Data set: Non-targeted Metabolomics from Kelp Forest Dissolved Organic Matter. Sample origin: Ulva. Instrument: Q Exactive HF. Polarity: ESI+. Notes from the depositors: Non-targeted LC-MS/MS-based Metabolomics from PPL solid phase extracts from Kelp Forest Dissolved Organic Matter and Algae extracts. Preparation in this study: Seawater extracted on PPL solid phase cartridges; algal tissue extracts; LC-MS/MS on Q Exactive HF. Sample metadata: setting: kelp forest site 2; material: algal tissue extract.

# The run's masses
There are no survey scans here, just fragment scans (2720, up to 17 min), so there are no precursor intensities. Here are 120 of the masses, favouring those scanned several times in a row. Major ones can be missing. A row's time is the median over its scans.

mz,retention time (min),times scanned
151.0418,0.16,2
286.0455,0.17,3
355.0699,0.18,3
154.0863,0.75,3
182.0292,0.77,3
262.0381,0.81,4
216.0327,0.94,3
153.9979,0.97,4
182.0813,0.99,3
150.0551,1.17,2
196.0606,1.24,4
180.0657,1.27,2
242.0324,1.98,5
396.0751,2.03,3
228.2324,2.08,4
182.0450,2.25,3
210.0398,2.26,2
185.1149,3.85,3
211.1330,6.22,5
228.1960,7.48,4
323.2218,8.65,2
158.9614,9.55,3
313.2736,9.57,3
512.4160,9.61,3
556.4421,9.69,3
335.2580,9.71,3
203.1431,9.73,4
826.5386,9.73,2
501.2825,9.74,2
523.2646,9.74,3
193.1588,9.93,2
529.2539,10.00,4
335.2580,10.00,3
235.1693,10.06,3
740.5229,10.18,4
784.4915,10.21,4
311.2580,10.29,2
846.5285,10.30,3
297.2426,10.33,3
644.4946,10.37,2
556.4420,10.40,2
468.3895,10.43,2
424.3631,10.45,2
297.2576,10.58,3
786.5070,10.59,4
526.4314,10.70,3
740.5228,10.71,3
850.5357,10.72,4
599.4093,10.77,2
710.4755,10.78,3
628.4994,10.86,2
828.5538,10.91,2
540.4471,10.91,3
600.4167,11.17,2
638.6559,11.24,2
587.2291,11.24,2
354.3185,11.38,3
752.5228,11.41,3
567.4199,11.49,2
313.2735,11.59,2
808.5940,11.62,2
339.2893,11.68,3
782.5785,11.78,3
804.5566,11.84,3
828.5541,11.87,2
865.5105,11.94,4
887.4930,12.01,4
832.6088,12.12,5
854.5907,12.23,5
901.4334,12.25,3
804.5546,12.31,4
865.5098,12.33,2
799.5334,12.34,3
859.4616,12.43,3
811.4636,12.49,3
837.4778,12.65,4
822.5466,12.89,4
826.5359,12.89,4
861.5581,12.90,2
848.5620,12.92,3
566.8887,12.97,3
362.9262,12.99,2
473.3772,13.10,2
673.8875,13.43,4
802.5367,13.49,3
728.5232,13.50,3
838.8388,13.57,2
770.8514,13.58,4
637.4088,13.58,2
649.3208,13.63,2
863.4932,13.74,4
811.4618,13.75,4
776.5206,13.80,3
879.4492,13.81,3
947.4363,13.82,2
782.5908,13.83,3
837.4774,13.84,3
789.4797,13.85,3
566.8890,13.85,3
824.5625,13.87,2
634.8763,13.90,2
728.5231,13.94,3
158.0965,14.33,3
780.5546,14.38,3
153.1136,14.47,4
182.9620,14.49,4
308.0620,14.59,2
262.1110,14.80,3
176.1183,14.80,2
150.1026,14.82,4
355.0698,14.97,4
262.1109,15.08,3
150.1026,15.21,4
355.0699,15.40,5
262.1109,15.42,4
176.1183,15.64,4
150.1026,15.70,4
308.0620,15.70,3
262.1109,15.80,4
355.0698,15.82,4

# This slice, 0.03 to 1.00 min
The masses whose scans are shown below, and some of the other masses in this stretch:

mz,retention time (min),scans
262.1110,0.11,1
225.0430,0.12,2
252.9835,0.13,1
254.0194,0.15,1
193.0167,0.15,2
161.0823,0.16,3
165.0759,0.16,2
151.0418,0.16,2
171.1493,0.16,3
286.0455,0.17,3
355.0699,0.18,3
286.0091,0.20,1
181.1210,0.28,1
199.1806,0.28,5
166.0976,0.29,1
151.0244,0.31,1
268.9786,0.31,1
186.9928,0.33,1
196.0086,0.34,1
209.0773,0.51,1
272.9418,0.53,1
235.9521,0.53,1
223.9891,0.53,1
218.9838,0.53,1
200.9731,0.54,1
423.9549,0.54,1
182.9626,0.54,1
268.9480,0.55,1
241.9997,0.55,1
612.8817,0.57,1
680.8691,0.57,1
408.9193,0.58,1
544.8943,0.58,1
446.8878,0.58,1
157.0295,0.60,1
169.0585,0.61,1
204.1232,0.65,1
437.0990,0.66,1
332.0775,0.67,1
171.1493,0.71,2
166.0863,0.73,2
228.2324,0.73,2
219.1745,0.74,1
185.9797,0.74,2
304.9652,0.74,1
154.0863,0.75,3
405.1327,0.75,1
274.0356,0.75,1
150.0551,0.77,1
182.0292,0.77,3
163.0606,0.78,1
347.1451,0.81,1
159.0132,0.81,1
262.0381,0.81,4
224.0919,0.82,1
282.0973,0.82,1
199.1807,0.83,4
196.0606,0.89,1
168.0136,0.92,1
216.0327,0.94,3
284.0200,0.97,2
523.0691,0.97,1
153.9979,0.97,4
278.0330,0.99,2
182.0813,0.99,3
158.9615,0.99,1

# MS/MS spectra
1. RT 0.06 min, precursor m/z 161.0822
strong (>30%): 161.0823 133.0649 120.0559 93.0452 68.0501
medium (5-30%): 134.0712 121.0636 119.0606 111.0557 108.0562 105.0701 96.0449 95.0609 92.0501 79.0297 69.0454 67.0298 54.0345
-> Composition C8H9N4+; not identified further.
Peak formulas, by exact mass:
- 54.0345 = C3H4N+
- 67.0298 = C3H3N2+ (loss of C5H6N2)
- 68.0501 = C4H6N+ (loss of C4H3N3)
- 69.0454 = C3H5N2+ (loss of C5H4N2)
- 79.0297 = C4H3N2+ (loss of C4H6N2)
- 92.0501 = C6H6N+ (loss of C2H3N3)
- 93.0452 = C5H5N2+ (loss of C3H4N2)
- 95.0609 = C5H7N2+ (loss of C3H2N2)
- 108.0562 = C5H6N3+ (loss of C3H3N)
- 119.0606 = C7H7N2+ (loss of CH2N2)
- 120.0559 = C6H6N3+ (loss of C2H3N)
- 121.0636 = C6H7N3+•
- 161.0823 = C8H9N4+ (precursor)

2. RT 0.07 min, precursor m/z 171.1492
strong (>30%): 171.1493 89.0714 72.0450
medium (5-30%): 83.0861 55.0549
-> Likely formula C9H18N2O ([M+H]+, ion C9H19N2O+).
Peak formulas, by exact mass:
- 55.0549 = C4H7+
- 72.0450 = C3H6NO+ (loss of C6H13N)
- 83.0861 = C6H11+ (loss of C3H8N2O)
- 89.0714 = C3H9N2O+ (loss of C6H10)
- 171.1493 = C9H19N2O+ (precursor)
Ranked candidates for C9H18N2O [M+H]+:
- 3-Cyclohexyl-1,1-dimethylurea, CN(C)C(=O)NC1CCCCC1, p=0.14
- none of these, p=0.86

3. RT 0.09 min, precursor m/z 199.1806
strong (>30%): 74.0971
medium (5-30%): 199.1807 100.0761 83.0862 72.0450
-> Likely formula C11H22N2O ([M+H]+, ion C11H23N2O+).
Peak formulas, by exact mass:
- 72.0450 = C3H6NO+
- 74.0971 = C4H12N+
- 83.0862 = C6H11+
- 100.0761 = C5H10NO+ (loss of C6H13N)
- 199.1807 = C11H23N2O+ (precursor)
Ranked candidates for C11H22N2O [M+H]+:
- 3-cyclohexyl-1,1-diethylurea, CCN(CC)C(=O)NC1CCCCC1, p=0.20
- none of these, p=0.80

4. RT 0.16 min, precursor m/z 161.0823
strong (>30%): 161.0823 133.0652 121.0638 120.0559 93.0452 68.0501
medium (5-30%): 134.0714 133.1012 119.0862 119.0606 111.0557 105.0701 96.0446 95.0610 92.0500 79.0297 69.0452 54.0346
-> Composition C8H9N4+; not identified further.
Peak formulas, by exact mass:
- 54.0346 = C3H4N+
- 68.0501 = C4H6N+ (loss of C4H3N3)
- 69.0452 = C3H5N2+ (loss of C5H4N2)
- 79.0297 = C4H3N2+ (loss of C4H6N2)
- 92.0500 = C6H6N+ (loss of C2H3N3)
- 93.0452 = C5H5N2+ (loss of C3H4N2)
- 95.0610 = C5H7N2+ (loss of C3H2N2)
- 119.0606 = C7H7N2+ (loss of CH2N2)
- 120.0559 = C6H6N3+ (loss of C2H3N)
- 121.0638 = C6H7N3+•
- 161.0823 = C8H9N4+ (precursor)

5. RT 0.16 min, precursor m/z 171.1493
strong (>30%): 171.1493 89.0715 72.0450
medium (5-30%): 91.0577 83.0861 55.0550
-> Likely formula C9H18N2O ([M+H]+, ion C9H19N2O+).
Peak formulas, by exact mass:
- 55.0550 = C4H7+
- 72.0450 = C3H6NO+ (loss of C6H13N)
- 83.0861 = C6H11+ (loss of C3H8N2O)
- 89.0715 = C3H9N2O+ (loss of C6H10)
- 171.1493 = C9H19N2O+ (precursor)
Ranked candidates for C9H18N2O [M+H]+:
- 3-Cyclohexyl-1,1-dimethylurea, CN(C)C(=O)NC1CCCCC1, p=0.14
- none of these, p=0.86

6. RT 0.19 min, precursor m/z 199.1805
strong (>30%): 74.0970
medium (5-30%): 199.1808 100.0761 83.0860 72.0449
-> Likely formula C11H22N2O ([M+H]+, ion C11H23N2O+).
Peak formulas, by exact mass:
- 72.0449 = C3H6NO+
- 74.0970 = C4H12N+
- 83.0860 = C6H11+
- 100.0761 = C5H10NO+ (loss of C6H13N)
- 199.1808 = C11H23N2O+ (precursor)
Ranked candidates for C11H22N2O [M+H]+:
- 3-cyclohexyl-1,1-diethylurea, CCN(CC)C(=O)NC1CCCCC1, p=0.20
- none of these, p=0.80

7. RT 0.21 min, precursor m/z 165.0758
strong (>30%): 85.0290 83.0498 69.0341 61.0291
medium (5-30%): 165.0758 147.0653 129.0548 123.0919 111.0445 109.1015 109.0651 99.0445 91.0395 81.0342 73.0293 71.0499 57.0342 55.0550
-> Composition C6H13O5+; not identified further.
Peak formulas, by exact mass:
- 55.0550 = C4H7+
- 57.0342 = C3H5O+
- 61.0291 = C2H5O2+
- 69.0341 = C4H5O+
- 71.0499 = C4H7O+ (loss of C2H6O4)
- 73.0293 = C3H5O2+ (loss of C3H8O3)
- 81.0342 = C5H5O+
- 83.0498 = C5H7O+
- 85.0290 = C4H5O2+
- 91.0395 = C3H7O3+ (loss of C3H6O2)
- 99.0445 = C5H7O2+
- 111.0445 = C6H7O2+ (loss of 3 H2O)
- 129.0548 = C6H9O3+ (loss of 2 H2O)
- 147.0653 = C6H11O4+ (loss of H2O)
- 165.0758 = C6H13O5+ (precursor)

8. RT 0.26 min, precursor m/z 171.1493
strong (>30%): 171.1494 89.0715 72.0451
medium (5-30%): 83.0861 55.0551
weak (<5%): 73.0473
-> Likely formula C9H18N2O ([M+H]+, ion C9H19N2O+).
Peak formulas, by exact mass:
- 55.0551 = C4H7+
- 72.0451 = C3H6NO+ (loss of C6H13N)
- 83.0861 = C6H11+ (loss of C3H8N2O)
- 89.0715 = C3H9N2O+ (loss of C6H10)
- 171.1494 = C9H19N2O+ (precursor)
Ranked candidates for C9H18N2O [M+H]+:
- 3-Cyclohexyl-1,1-dimethylurea, CN(C)C(=O)NC1CCCCC1, p=0.14
- none of these, p=0.86

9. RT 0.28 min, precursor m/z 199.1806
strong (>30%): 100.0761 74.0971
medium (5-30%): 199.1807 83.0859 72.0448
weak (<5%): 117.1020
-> Likely formula C11H22N2O ([M+H]+, ion C11H23N2O+).
Peak formulas, by exact mass:
- 72.0448 = C3H6NO+
- 74.0971 = C4H12N+
- 83.0859 = C6H11+
- 100.0761 = C5H10NO+ (loss of C6H13N)
- 117.1020 = C5H13N2O+ (loss of C6H10)
- 199.1807 = C11H23N2O+ (precursor)
Ranked candidates for C11H22N2O [M+H]+:
- 3-cyclohexyl-1,1-diethylurea, CCN(CC)C(=O)NC1CCCCC1, p=0.20
- none of these, p=0.80

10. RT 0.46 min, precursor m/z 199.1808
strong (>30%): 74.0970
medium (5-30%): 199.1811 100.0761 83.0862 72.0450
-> Likely formula C11H22N2O ([M+H]+, ion C11H23N2O+).
Peak formulas, by exact mass:
- 72.0450 = C3H6NO+
- 74.0970 = C4H12N+
- 83.0862 = C6H11+
- 100.0761 = C5H10NO+ (loss of C6H13N)
- 199.1811 = C11H23N2O+ (precursor)
Ranked candidates for C11H22N2O [M+H]+:
- 3-cyclohexyl-1,1-diethylurea, CCN(CC)C(=O)NC1CCCCC1, p=0.20
- none of these, p=0.80

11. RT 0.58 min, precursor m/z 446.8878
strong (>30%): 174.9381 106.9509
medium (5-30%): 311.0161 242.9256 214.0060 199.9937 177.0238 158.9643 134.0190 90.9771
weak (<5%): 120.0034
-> Likely inorganic or metal-containing ion.

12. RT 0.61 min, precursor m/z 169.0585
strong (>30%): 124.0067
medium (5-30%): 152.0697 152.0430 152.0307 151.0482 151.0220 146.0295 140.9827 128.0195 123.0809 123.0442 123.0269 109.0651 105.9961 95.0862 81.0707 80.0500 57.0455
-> Composition C5H10N2NaO3+; not identified further. This scan alone may not settle the call. Some main peaks are unassigned, so the spectrum may be mixed.

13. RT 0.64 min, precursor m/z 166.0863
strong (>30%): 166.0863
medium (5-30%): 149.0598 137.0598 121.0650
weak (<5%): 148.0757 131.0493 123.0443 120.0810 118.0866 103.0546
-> Composition C9H12NO2+; not identified further.
Peak formulas, by exact mass:
- 103.0546 = C8H7+ (loss of CH5NO2)
- 120.0810 = C8H10N+ (loss of CH2O2)
- 121.0650 = C8H9O+ (loss of CH3NO)
- 123.0443 = C7H7O2+ (loss of C2H5N)
- 131.0493 = C9H7O+ (loss of H2O + NH3)
- 137.0598 = C8H9O2+ (loss of CH3N)
- 148.0757 = C9H10NO+ (loss of H2O)
- 149.0598 = C9H9O2+ (loss of NH3)
- 166.0863 = C9H12NO2+ (precursor)

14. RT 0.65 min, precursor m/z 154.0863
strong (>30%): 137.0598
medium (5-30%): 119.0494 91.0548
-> Composition C8H12NO2+; not identified further.
Peak formulas, by exact mass:
- 91.0548 = C7H7+ (loss of CH5NO2)
- 119.0494 = C8H7O+ (loss of H2O + NH3)
- 137.0598 = C8H9O2+ (loss of NH3)

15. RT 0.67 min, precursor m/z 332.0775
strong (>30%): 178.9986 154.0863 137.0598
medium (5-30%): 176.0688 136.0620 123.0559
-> By mass alone: 136.0620 C5H6N5+, 123.0559 C6H7N2O+.

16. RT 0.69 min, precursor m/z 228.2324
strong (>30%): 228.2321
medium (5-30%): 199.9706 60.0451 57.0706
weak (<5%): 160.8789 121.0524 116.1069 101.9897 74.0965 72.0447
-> Composition C14H30NO+; not identified further. This scan alone may not settle the call.

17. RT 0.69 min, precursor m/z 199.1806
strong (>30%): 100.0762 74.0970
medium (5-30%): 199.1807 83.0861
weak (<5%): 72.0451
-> Likely formula C11H22N2O ([M+H]+, ion C11H23N2O+).
Peak formulas, by exact mass:
- 72.0451 = C3H6NO+
- 74.0970 = C4H12N+
- 83.0861 = C6H11+
- 100.0762 = C5H10NO+ (loss of C6H13N)
- 199.1807 = C11H23N2O+ (precursor)
Ranked candidates for C11H22N2O [M+H]+:
- 3-cyclohexyl-1,1-diethylurea, CCN(CC)C(=O)NC1CCCCC1, p=0.20
- none of these, p=0.80

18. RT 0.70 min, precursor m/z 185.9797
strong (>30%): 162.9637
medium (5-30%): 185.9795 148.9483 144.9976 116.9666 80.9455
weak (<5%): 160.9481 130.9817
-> Likely inorganic or metal-containing ion.

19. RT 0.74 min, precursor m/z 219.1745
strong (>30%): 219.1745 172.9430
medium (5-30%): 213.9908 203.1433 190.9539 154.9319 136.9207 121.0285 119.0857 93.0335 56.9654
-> Composition C15H23O+; not identified further.

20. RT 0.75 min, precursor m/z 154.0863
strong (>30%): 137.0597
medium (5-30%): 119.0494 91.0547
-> Composition C8H12NO2+; not identified further.
Peak formulas, by exact mass:
- 91.0547 = C7H7+ (loss of CH5NO2)
- 119.0494 = C8H7O+ (loss of H2O + NH3)
- 137.0597 = C8H9O2+ (loss of NH3)

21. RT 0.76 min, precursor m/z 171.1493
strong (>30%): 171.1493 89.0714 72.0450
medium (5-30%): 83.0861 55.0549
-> Likely formula C9H18N2O ([M+H]+, ion C9H19N2O+).
Peak formulas, by exact mass:
- 55.0549 = C4H7+
- 72.0450 = C3H6NO+ (loss of C6H13N)
- 83.0861 = C6H11+ (loss of C3H8N2O)
- 89.0714 = C3H9N2O+ (loss of C6H10)
- 171.1493 = C9H19N2O+ (precursor)
Ranked candidates for C9H18N2O [M+H]+:
- 3-Cyclohexyl-1,1-dimethylurea, CN(C)C(=O)NC1CCCCC1, p=0.14
- none of these, p=0.86

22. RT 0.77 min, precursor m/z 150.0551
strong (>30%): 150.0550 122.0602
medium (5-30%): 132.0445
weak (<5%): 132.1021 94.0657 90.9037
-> Composition C8H8NO2+; not identified further.
Peak formulas, by exact mass:
- 94.0657 = C6H8N+ (loss of C2O2)
- 122.0602 = C7H8NO+ (loss of CO)
- 132.0445 = C8H6NO+ (loss of H2O)
- 150.0550 = C8H8NO2+ (precursor)
Ranked candidates for C8H7NO2 [M+H]+:
- 3H-indole-2,3-diol, OC1=Nc2ccccc2C1O, p=0.23
- 5-Hydroxyoxindole, O=C1Cc2cc(O)ccc2N1, p=0.07
- 2H-1,4-Benzoxazin-3(4H)-one, O=C1COc2ccccc2N1, p=0.03
- none of these, p=0.67

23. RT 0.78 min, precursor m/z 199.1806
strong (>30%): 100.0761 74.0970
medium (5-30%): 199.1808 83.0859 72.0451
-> Likely formula C11H22N2O ([M+H]+, ion C11H23N2O+).
Peak formulas, by exact mass:
- 72.0451 = C3H6NO+
- 74.0970 = C4H12N+
- 83.0859 = C6H11+
- 100.0761 = C5H10NO+ (loss of C6H13N)
- 199.1808 = C11H23N2O+ (precursor)
Ranked candidates for C11H22N2O [M+H]+:
- 3-cyclohexyl-1,1-diethylurea, CCN(CC)C(=O)NC1CCCCC1, p=0.20
- none of these, p=0.80

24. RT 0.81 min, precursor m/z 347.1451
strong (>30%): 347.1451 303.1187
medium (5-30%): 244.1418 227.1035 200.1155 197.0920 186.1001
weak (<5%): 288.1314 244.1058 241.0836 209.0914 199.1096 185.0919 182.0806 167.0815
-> C14H22N2O8, seen as [M+H]+. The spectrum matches Porphyra-334, COC1=C(NC(C(=O)O)C(C)O)CC(O)(CO)CC1=NCC(=O)O (MSI level 2).
Peak formulas, by exact mass:
- 167.0815 = C8H11N2O2+
- 185.0919 = C8H13N2O3+
- 197.0920 = C9H13N2O3+
- 227.1035 = C10H15N2O4+
- 241.0836 = C10H13N2O5+
- 347.1451 = C14H23N2O8+ (precursor)

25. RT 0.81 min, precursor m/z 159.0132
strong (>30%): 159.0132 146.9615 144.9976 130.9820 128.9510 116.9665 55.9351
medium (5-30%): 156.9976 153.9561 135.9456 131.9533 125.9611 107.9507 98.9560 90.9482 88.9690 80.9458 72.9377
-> Likely inorganic or metal-containing ion.

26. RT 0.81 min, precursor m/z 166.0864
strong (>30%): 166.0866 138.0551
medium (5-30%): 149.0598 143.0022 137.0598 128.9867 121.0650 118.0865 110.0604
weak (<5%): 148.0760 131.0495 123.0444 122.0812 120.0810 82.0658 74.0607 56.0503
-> Composition C9H12NO2+; not identified further.
Peak formulas, by exact mass:
- 56.0503 = C3H6N+
- 74.0607 = C3H8NO+ (loss of C6H4O)
- 82.0658 = C5H8N+ (loss of C4H4O2)
- 110.0604 = C6H8NO+ (loss of C3H4O)
- 120.0810 = C8H10N+ (loss of CH2O2)
- 121.0650 = C8H9O+ (loss of CH3NO)
- 123.0444 = C7H7O2+ (loss of C2H5N)
- 131.0495 = C9H7O+ (loss of H2O + NH3)
- 137.0598 = C8H9O2+ (loss of CH3N)
- 138.0551 = C7H8NO2+ (loss of C2H4)
- 148.0760 = C9H10NO+ (loss of H2O)
- 149.0598 = C9H9O2+ (loss of NH3)
- 166.0866 = C9H12NO2+ (precursor)

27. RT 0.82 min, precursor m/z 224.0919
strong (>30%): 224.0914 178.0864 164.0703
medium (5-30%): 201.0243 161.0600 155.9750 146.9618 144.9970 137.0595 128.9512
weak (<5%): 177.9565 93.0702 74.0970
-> Ion formula probably C11H14NO4+. The call may need more than this one scan.
Peak formulas, by exact mass:
- 93.0702 = C7H9+
- 137.0595 = C8H9O2+ (loss of C3H5NO2)
- 161.0600 = C10H9O2+ (loss of CH5NO2)
- 164.0703 = C9H10NO2+ (loss of C2H4O2)
- 178.0864 = C10H12NO2+ (loss of CH2O2)
- 224.0914 = C11H14NO4+ (precursor)
Ranked candidates for C11H13NO4 [M+H]+:
- CC1(C(=O)O)NCCc2cc(O)c(O)cc21, p=0.35
- CC1NC(C(=O)O)Cc2cc(O)c(O)cc21, p=0.10
- none of these, p=0.55

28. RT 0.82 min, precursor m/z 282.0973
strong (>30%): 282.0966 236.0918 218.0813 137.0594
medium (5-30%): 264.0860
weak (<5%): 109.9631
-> Likely formula C13H15NO6 ([M+H]+, ion C13H16NO6+).
Peak formulas, by exact mass:
- 137.0594 = C8H9O2+
- 218.0813 = C12H12NO3+ (loss of CH2O2 + H2O)
- 236.0918 = C12H14NO4+ (loss of CH2O2)
- 282.0966 = C13H16NO6+ (precursor)
Ranked candidates for C13H15NO6 [M+H]+:
- O=C(O)CCC(=NCCc1ccc(O)c(O)c1)C(=O)O (in silico), p=0.09
- O=C(O)C(Cc1ccc(O)c(O)c1)N1CC(O)CC1=O, p=0.08
- O=C(CCC(=O)C(=O)O)NCCc1ccc(O)c(O)c1 (in silico), p=0.04
- C=CC1=C(C=CO)C(=O)N(C(CCC(=O)O)C(=O)O)C1, p=0.03
- none of these, p=0.76

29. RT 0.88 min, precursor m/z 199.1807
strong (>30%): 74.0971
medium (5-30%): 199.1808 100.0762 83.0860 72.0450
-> Likely formula C11H22N2O ([M+H]+, ion C11H23N2O+). Likely class: Organic carbonic acids and derivatives.
Peak formulas, by exact mass:
- 72.0450 = C3H6NO+
- 74.0971 = C4H12N+
- 83.0860 = C6H11+
- 100.0762 = C5H10NO+ (loss of C6H13N)
- 199.1808 = C11H23N2O+ (precursor)
Ranked candidates for C11H22N2O [M+H]+:
- 3-cyclohexyl-1,1-diethylurea, CCN(CC)C(=O)NC1CCCCC1, p=0.20
- none of these, p=0.80

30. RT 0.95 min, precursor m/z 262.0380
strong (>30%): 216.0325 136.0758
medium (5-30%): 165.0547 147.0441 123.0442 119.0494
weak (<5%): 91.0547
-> Likely tyrosine O-sulfate, NC(Cc1ccc(OS(=O)(=O)O)cc1)C(=O)O (C9H11NO6S, [M+H]+).
Peak formulas, by exact mass:
- 91.0547 = C7H7+ benzyl/tropylium
- 119.0494 = C8H7O+
- 123.0442 = C7H7O2+
- 136.0758 = C8H10NO+ tyrosine immonium
- 165.0547 = C9H9O3+ (loss of H3NO3S)
- 216.0325 = C8H10NO4S+ (loss of CH2O2)
Ranked candidates for C9H11NO6S [M+H]+:
- tyrosine O-sulfate, NC(Cc1ccc(OS(=O)(=O)O)cc1)C(=O)O, p=0.77
- none of these, p=0.23

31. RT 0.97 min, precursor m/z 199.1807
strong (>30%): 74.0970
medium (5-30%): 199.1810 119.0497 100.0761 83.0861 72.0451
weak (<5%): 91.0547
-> Likely formula C11H22N2O ([M+H]+, ion C11H23N2O+).
Peak formulas, by exact mass:
- 72.0451 = C3H6NO+
- 74.0970 = C4H12N+
- 83.0861 = C6H11+
- 91.0547 = C7H7+
- 100.0761 = C5H10NO+ (loss of C6H13N)
- 199.1810 = C11H23N2O+ (precursor)
Ranked candidates for C11H22N2O [M+H]+:
- 3-cyclohexyl-1,1-diethylurea, CCN(CC)C(=O)NC1CCCCC1, p=0.20
- none of these, p=0.80

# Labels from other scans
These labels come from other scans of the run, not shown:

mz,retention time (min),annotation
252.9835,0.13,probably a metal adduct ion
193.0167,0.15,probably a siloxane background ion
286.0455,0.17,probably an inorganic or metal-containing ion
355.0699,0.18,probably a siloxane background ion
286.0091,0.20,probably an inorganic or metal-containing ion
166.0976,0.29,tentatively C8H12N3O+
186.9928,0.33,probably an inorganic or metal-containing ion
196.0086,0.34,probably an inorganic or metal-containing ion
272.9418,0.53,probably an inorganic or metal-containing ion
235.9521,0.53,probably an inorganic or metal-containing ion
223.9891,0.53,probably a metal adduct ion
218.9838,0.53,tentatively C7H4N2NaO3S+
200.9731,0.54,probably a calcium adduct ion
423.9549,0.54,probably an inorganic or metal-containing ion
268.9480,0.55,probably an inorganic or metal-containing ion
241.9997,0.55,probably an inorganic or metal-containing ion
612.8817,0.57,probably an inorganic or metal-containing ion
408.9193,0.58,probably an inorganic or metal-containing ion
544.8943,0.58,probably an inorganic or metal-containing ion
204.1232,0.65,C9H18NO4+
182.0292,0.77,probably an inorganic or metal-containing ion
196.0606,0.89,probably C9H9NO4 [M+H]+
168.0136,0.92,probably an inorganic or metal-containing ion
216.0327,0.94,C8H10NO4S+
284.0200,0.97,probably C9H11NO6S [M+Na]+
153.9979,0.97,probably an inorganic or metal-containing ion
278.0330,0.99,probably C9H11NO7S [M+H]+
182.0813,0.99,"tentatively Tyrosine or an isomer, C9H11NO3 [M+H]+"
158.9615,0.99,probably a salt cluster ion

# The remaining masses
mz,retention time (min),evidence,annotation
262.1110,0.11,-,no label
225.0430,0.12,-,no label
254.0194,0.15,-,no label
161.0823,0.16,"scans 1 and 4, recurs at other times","C8H9N4+ (perhaps background, or a peak's tail)"
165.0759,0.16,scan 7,C6H13O5+
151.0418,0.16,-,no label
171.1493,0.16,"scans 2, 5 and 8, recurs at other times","probably C9H18N2O [M+H]+ (perhaps background, or a peak's tail)"
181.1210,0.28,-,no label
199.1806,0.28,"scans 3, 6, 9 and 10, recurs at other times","probably C11H22N2O [M+H]+ (perhaps background, or a peak's tail)"
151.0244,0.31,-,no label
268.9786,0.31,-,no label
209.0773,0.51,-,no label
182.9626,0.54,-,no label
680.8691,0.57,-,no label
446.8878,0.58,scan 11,probably an inorganic or metal-containing ion
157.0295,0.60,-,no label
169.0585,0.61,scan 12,probably C5H10N2NaO3+ (the spectrum may be mixed)
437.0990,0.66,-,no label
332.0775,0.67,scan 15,no label
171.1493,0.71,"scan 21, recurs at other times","probably C9H18N2O [M+H]+ (perhaps background, or a peak's tail)"
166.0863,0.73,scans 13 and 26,C9H12NO2+
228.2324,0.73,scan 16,probably C14H30NO+
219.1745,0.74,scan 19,probably C15H23O+
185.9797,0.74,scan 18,probably an inorganic or metal-containing ion
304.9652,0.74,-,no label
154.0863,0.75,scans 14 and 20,C8H12NO2+
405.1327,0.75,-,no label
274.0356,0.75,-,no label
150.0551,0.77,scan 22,C8H8NO2+
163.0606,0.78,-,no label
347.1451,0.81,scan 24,"putatively Porphyra-334, C14H22N2O8 [M+H]+"
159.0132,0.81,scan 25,probably an inorganic or metal-containing ion
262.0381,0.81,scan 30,"likely tyrosine O-sulfate, C9H11NO6S [M+H]+"
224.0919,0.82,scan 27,tentatively C11H14NO4+
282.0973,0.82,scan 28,probably C13H15NO6 [M+H]+
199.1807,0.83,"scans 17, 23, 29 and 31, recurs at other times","probably C11H22N2O [M+H]+ (perhaps background, or a peak's tail)"
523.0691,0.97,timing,probably [2M+H]+ of the molecule that gives 284.0200 (C9H11NO6S)

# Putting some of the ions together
- At 0.97 min, 2 masses probably come from one molecule, C9H11NO6S: 284.0200 [M+Na]+ and 523.0691 [2M+H]+.